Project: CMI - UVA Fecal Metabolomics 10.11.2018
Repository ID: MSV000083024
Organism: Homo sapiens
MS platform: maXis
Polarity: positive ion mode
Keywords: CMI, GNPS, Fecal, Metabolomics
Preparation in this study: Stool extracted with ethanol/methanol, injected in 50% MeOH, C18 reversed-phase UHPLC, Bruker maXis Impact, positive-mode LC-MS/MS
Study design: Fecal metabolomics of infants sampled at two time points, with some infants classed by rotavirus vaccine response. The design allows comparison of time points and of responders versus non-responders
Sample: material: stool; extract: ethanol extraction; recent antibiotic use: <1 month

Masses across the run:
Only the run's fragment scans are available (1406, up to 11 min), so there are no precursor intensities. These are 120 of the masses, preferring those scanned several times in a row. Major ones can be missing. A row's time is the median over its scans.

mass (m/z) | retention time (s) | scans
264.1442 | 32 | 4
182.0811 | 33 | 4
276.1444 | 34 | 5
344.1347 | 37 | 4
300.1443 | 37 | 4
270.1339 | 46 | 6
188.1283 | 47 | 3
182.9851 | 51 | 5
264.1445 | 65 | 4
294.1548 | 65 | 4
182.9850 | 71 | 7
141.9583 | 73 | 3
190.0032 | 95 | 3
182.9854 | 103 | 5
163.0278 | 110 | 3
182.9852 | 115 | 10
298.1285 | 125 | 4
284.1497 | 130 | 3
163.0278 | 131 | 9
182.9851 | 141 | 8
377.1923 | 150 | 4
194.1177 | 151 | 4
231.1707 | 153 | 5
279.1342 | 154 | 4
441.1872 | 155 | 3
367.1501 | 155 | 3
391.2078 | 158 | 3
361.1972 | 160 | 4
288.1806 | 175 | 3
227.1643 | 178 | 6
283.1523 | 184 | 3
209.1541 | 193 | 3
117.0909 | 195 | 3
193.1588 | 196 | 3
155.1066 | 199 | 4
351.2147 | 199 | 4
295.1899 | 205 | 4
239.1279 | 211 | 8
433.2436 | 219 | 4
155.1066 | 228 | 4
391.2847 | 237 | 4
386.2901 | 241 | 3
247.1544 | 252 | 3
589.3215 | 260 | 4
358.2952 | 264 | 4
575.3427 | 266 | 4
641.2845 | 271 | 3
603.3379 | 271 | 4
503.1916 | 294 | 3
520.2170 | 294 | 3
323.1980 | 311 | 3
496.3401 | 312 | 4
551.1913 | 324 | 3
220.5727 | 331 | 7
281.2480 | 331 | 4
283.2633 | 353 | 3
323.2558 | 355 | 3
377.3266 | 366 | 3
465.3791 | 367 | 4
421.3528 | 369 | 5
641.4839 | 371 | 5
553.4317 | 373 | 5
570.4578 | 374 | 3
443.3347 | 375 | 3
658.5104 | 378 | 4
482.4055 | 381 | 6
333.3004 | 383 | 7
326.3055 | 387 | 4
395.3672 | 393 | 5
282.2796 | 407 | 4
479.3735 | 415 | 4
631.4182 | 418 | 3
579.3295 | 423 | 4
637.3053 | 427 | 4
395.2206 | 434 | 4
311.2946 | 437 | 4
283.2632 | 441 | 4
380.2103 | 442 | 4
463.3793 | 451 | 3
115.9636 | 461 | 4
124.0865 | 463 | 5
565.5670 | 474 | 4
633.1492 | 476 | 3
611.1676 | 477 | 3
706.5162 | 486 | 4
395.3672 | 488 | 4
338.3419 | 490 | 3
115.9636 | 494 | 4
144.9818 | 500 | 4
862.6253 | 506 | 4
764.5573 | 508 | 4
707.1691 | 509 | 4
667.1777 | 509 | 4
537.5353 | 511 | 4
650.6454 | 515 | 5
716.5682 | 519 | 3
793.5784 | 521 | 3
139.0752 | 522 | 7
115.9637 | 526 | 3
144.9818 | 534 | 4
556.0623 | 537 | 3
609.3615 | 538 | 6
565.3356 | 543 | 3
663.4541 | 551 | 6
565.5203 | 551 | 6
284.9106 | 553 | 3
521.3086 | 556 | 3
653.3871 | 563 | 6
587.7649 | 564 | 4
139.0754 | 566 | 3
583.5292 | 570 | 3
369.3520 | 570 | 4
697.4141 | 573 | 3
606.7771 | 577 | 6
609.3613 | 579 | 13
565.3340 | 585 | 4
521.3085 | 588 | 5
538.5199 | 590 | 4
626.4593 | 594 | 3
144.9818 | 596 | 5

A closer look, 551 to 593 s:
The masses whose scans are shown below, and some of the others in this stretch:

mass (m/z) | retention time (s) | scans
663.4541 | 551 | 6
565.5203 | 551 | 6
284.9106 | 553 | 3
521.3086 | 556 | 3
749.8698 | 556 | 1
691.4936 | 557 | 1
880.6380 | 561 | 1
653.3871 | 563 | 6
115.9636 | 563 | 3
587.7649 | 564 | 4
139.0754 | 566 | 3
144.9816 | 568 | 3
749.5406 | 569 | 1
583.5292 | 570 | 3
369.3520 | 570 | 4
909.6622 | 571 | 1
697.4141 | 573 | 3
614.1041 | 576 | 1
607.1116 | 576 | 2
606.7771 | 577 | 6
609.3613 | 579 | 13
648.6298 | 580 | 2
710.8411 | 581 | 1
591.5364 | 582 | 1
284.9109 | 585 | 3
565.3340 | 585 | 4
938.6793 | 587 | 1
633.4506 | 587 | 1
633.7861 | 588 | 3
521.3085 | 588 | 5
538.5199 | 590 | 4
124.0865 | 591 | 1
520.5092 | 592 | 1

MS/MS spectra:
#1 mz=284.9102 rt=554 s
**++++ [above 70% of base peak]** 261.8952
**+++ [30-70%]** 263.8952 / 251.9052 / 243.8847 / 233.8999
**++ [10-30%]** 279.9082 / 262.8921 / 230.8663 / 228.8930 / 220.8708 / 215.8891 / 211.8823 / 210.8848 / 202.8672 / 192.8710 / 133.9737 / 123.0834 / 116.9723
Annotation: Likely inorganic or metal-containing ion.

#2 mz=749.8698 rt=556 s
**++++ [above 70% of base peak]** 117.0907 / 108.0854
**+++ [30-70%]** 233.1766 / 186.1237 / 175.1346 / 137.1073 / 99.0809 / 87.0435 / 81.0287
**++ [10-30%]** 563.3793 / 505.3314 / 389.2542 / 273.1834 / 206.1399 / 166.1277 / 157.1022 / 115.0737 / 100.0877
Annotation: Fragments with one fitting formula: 137.1073 C8H13N2+, 117.0907 C6H13O2+, 99.0809 C6H11O+.

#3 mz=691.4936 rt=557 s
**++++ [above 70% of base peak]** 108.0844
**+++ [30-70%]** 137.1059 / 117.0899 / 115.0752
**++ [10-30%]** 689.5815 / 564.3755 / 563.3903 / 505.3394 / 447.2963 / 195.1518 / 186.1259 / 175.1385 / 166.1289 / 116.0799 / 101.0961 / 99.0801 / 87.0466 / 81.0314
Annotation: Fragments with one fitting formula: 115.0752 C6H11O2+, 101.0961 C6H13O+, 99.0801 C6H11O+.

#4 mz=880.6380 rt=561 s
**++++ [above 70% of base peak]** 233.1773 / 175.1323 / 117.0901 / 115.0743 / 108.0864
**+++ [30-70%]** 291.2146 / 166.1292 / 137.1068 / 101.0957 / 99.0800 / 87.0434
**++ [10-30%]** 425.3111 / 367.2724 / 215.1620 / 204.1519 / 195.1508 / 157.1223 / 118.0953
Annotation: Fragments with one fitting formula: 157.1223 C9H17O2+, 137.1068 C8H13N2+, 101.0957 C6H13O+, 99.0800 C6H11O+.

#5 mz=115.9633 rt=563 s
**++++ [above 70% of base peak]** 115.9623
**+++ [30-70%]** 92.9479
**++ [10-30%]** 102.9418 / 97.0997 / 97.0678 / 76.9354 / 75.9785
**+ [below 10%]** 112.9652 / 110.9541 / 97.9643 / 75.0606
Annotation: Likely inorganic or metal-containing ion. A better scan would help confirm this.

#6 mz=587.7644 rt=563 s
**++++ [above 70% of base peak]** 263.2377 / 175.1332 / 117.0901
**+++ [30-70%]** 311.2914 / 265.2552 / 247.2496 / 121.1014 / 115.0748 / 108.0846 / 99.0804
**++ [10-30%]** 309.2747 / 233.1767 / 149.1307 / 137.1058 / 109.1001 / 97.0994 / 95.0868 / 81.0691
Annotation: Fragments with one fitting formula: 121.1014 C9H13+, 115.0748 C6H11O2+, 99.0804 C6H11O+.

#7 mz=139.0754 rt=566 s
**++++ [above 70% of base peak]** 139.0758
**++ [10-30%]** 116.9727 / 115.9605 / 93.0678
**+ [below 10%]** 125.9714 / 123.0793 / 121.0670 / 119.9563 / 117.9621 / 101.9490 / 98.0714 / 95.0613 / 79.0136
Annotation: C8H11O2+; most likely C8H10O2 as [M+H]+. No structure assigned.

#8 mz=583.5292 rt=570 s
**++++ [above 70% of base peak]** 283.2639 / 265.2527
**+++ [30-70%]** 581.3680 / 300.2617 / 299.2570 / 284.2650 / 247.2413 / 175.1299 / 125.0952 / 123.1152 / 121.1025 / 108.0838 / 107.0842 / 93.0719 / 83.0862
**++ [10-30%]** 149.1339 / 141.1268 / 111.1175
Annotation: Tentative composition C36H71O5+.

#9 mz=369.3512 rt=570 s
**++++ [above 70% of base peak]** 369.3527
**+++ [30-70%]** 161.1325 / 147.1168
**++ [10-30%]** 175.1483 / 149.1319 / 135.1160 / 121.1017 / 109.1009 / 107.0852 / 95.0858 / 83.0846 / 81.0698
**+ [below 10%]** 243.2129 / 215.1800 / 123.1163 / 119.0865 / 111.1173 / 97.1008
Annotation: [M+H-2H2O]+ of C27H48O2; a weak lead is 5-beta-cholestan-3-beta,6-beta-diol, CC(C)CCCC(C)C1CCC2C3CC(O)C4CC(O)CCC4(C)C3CCC12C or something close to it.
Annotated peaks: 369.3527 = precursor | 215.1800 = C16H23+ | 175.1483 = C13H19+ | 161.1325 = C12H17+ | 149.1319 = C11H17+ | 147.1168 = C11H15+ | 135.1160 = C10H15+ | 123.1163 = C9H15+ | 121.1017 = C9H13+ | 119.0865 = C9H11+ | 111.1173 = C8H15+ | 109.1009 = C8H13+ | 107.0852 = C8H11+ | 97.1008 = C7H13+ | 95.0858 = C7H11+ | 83.0846 = C6H11+ | 81.0698 = C6H9+

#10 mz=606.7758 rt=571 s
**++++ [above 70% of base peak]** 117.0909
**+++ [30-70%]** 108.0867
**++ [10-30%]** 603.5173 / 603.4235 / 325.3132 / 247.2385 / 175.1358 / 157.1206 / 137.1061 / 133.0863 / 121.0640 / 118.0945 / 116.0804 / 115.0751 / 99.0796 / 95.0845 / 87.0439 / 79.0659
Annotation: Fragments with one fitting formula: 133.0863 C6H13O3+, 117.0909 C6H13O2+, 115.0751 C6H11O2+, 87.0439 C4H7O2+.

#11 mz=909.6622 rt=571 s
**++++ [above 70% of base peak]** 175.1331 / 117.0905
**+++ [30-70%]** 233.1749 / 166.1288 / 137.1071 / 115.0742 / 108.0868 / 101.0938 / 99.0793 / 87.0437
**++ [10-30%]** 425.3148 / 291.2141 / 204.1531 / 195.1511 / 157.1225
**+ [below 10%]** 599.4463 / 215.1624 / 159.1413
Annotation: Fragments with one fitting formula: 157.1225 C9H17O2+, 137.1071 C8H13N2+, 117.0905 C6H13O2+, 87.0437 C4H7O2+.

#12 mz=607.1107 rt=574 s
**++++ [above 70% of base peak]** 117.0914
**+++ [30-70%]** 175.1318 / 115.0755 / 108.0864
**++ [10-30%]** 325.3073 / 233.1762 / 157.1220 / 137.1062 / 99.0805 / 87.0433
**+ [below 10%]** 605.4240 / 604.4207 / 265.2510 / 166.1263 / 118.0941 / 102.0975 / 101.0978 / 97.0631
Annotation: Fragments with one fitting formula: 157.1220 C9H17O2+, 117.0914 C6H13O2+, 115.0755 C6H11O2+, 99.0805 C6H11O+.

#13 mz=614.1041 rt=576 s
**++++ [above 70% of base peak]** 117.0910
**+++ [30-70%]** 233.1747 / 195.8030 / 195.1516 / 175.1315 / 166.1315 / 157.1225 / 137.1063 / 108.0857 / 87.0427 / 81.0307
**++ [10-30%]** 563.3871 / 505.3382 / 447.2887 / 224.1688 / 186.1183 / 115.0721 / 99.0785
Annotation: Fragments with one fitting formula: 157.1225 C9H17O2+, 117.0910 C6H13O2+.

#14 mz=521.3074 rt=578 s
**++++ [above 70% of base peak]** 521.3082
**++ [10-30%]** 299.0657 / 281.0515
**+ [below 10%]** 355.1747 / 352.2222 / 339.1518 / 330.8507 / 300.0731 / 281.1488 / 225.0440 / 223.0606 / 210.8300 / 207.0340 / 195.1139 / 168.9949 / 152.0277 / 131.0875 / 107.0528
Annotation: Likely siloxane background ion. A better scan would help confirm this.

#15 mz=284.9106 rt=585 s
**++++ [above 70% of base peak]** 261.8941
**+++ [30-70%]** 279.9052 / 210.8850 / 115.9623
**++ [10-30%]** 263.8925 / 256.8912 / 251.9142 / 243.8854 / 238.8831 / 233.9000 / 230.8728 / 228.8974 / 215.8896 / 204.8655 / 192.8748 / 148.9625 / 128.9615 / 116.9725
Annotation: Likely inorganic or metal-containing ion.

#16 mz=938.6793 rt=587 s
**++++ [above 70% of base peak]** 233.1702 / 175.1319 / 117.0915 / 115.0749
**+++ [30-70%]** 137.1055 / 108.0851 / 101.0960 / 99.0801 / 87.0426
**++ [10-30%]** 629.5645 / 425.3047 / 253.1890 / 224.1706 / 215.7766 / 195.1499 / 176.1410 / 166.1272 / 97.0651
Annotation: Fragments with one fitting formula: 115.0749 C6H11O2+, 101.0960 C6H13O+, 99.0801 C6H11O+, 97.0651 C6H9O+.

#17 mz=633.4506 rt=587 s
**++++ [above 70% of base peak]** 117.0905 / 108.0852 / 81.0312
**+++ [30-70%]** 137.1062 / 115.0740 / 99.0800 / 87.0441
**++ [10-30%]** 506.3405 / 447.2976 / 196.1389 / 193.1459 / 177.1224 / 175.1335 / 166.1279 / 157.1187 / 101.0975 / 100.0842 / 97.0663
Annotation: Fragments with one fitting formula: 117.0905 C6H13O2+, 99.0800 C6H11O+, 87.0441 C4H7O2+.

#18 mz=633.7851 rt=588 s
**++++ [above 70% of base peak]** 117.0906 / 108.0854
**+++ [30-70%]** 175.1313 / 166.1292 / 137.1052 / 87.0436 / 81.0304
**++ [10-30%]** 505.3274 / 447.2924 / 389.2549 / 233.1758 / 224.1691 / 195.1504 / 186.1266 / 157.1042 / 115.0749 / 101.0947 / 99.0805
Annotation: Fragments with one fitting formula: 117.0906 C6H13O2+, 115.0749 C6H11O2+, 99.0805 C6H11O+, 87.0436 C4H7O2+.

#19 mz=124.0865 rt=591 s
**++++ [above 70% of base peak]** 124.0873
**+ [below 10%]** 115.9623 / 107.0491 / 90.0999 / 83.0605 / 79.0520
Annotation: The ion is C6H10N3+. A better scan would help confirm this.

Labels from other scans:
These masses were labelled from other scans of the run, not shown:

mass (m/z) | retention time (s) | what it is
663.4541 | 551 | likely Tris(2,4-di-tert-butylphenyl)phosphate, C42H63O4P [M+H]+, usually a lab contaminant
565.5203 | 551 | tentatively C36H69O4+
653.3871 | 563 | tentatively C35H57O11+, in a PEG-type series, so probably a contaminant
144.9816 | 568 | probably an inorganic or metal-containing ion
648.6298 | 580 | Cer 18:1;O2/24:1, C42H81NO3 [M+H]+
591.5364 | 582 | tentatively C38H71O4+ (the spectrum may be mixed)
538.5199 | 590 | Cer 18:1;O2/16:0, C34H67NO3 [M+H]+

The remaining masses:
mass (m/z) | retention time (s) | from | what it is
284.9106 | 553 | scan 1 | probably an inorganic or metal-containing ion
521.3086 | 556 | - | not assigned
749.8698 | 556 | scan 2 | not assigned
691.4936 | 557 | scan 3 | not assigned
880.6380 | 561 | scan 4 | not assigned
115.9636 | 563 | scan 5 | probably an inorganic or metal-containing ion
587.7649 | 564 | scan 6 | not assigned
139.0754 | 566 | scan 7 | probably C8H10O2 [M+H]+
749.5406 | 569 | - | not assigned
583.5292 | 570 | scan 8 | tentatively C36H71O5+
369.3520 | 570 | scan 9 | tentatively 5-beta-cholestan-3-beta,6-beta-diol or an isomer, C27H48O2 [M+H-2H2O]+
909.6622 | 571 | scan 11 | not assigned
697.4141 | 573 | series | probably an ethoxylated polymer, in a series with steps of C2H4O
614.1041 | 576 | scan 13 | not assigned
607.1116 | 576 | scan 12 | not assigned
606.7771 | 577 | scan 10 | not assigned
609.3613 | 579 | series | probably an ethoxylated polymer, in a series with steps of C2H4O
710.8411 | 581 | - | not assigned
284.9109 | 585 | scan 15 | probably an inorganic or metal-containing ion
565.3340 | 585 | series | probably an ethoxylated polymer, in a series with steps of C2H4O
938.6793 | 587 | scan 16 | not assigned
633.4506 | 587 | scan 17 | not assigned
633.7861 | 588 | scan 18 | not assigned
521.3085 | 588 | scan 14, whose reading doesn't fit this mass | probably an ethoxylated polymer, in a series with steps of C2H4O
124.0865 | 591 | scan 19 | probably C6H10N3+
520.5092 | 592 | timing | probably [M+H-H2O]+ of the molecule that gives 538.5199 (Cer 18:1;O2/16:0)

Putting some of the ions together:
- At 590 s, 2 masses probably come from one molecule, Cer 18:1;O2/16:0 (C34H67NO3): 538.5199 [M+H]+ and 520.5092 [M+H-H2O]+.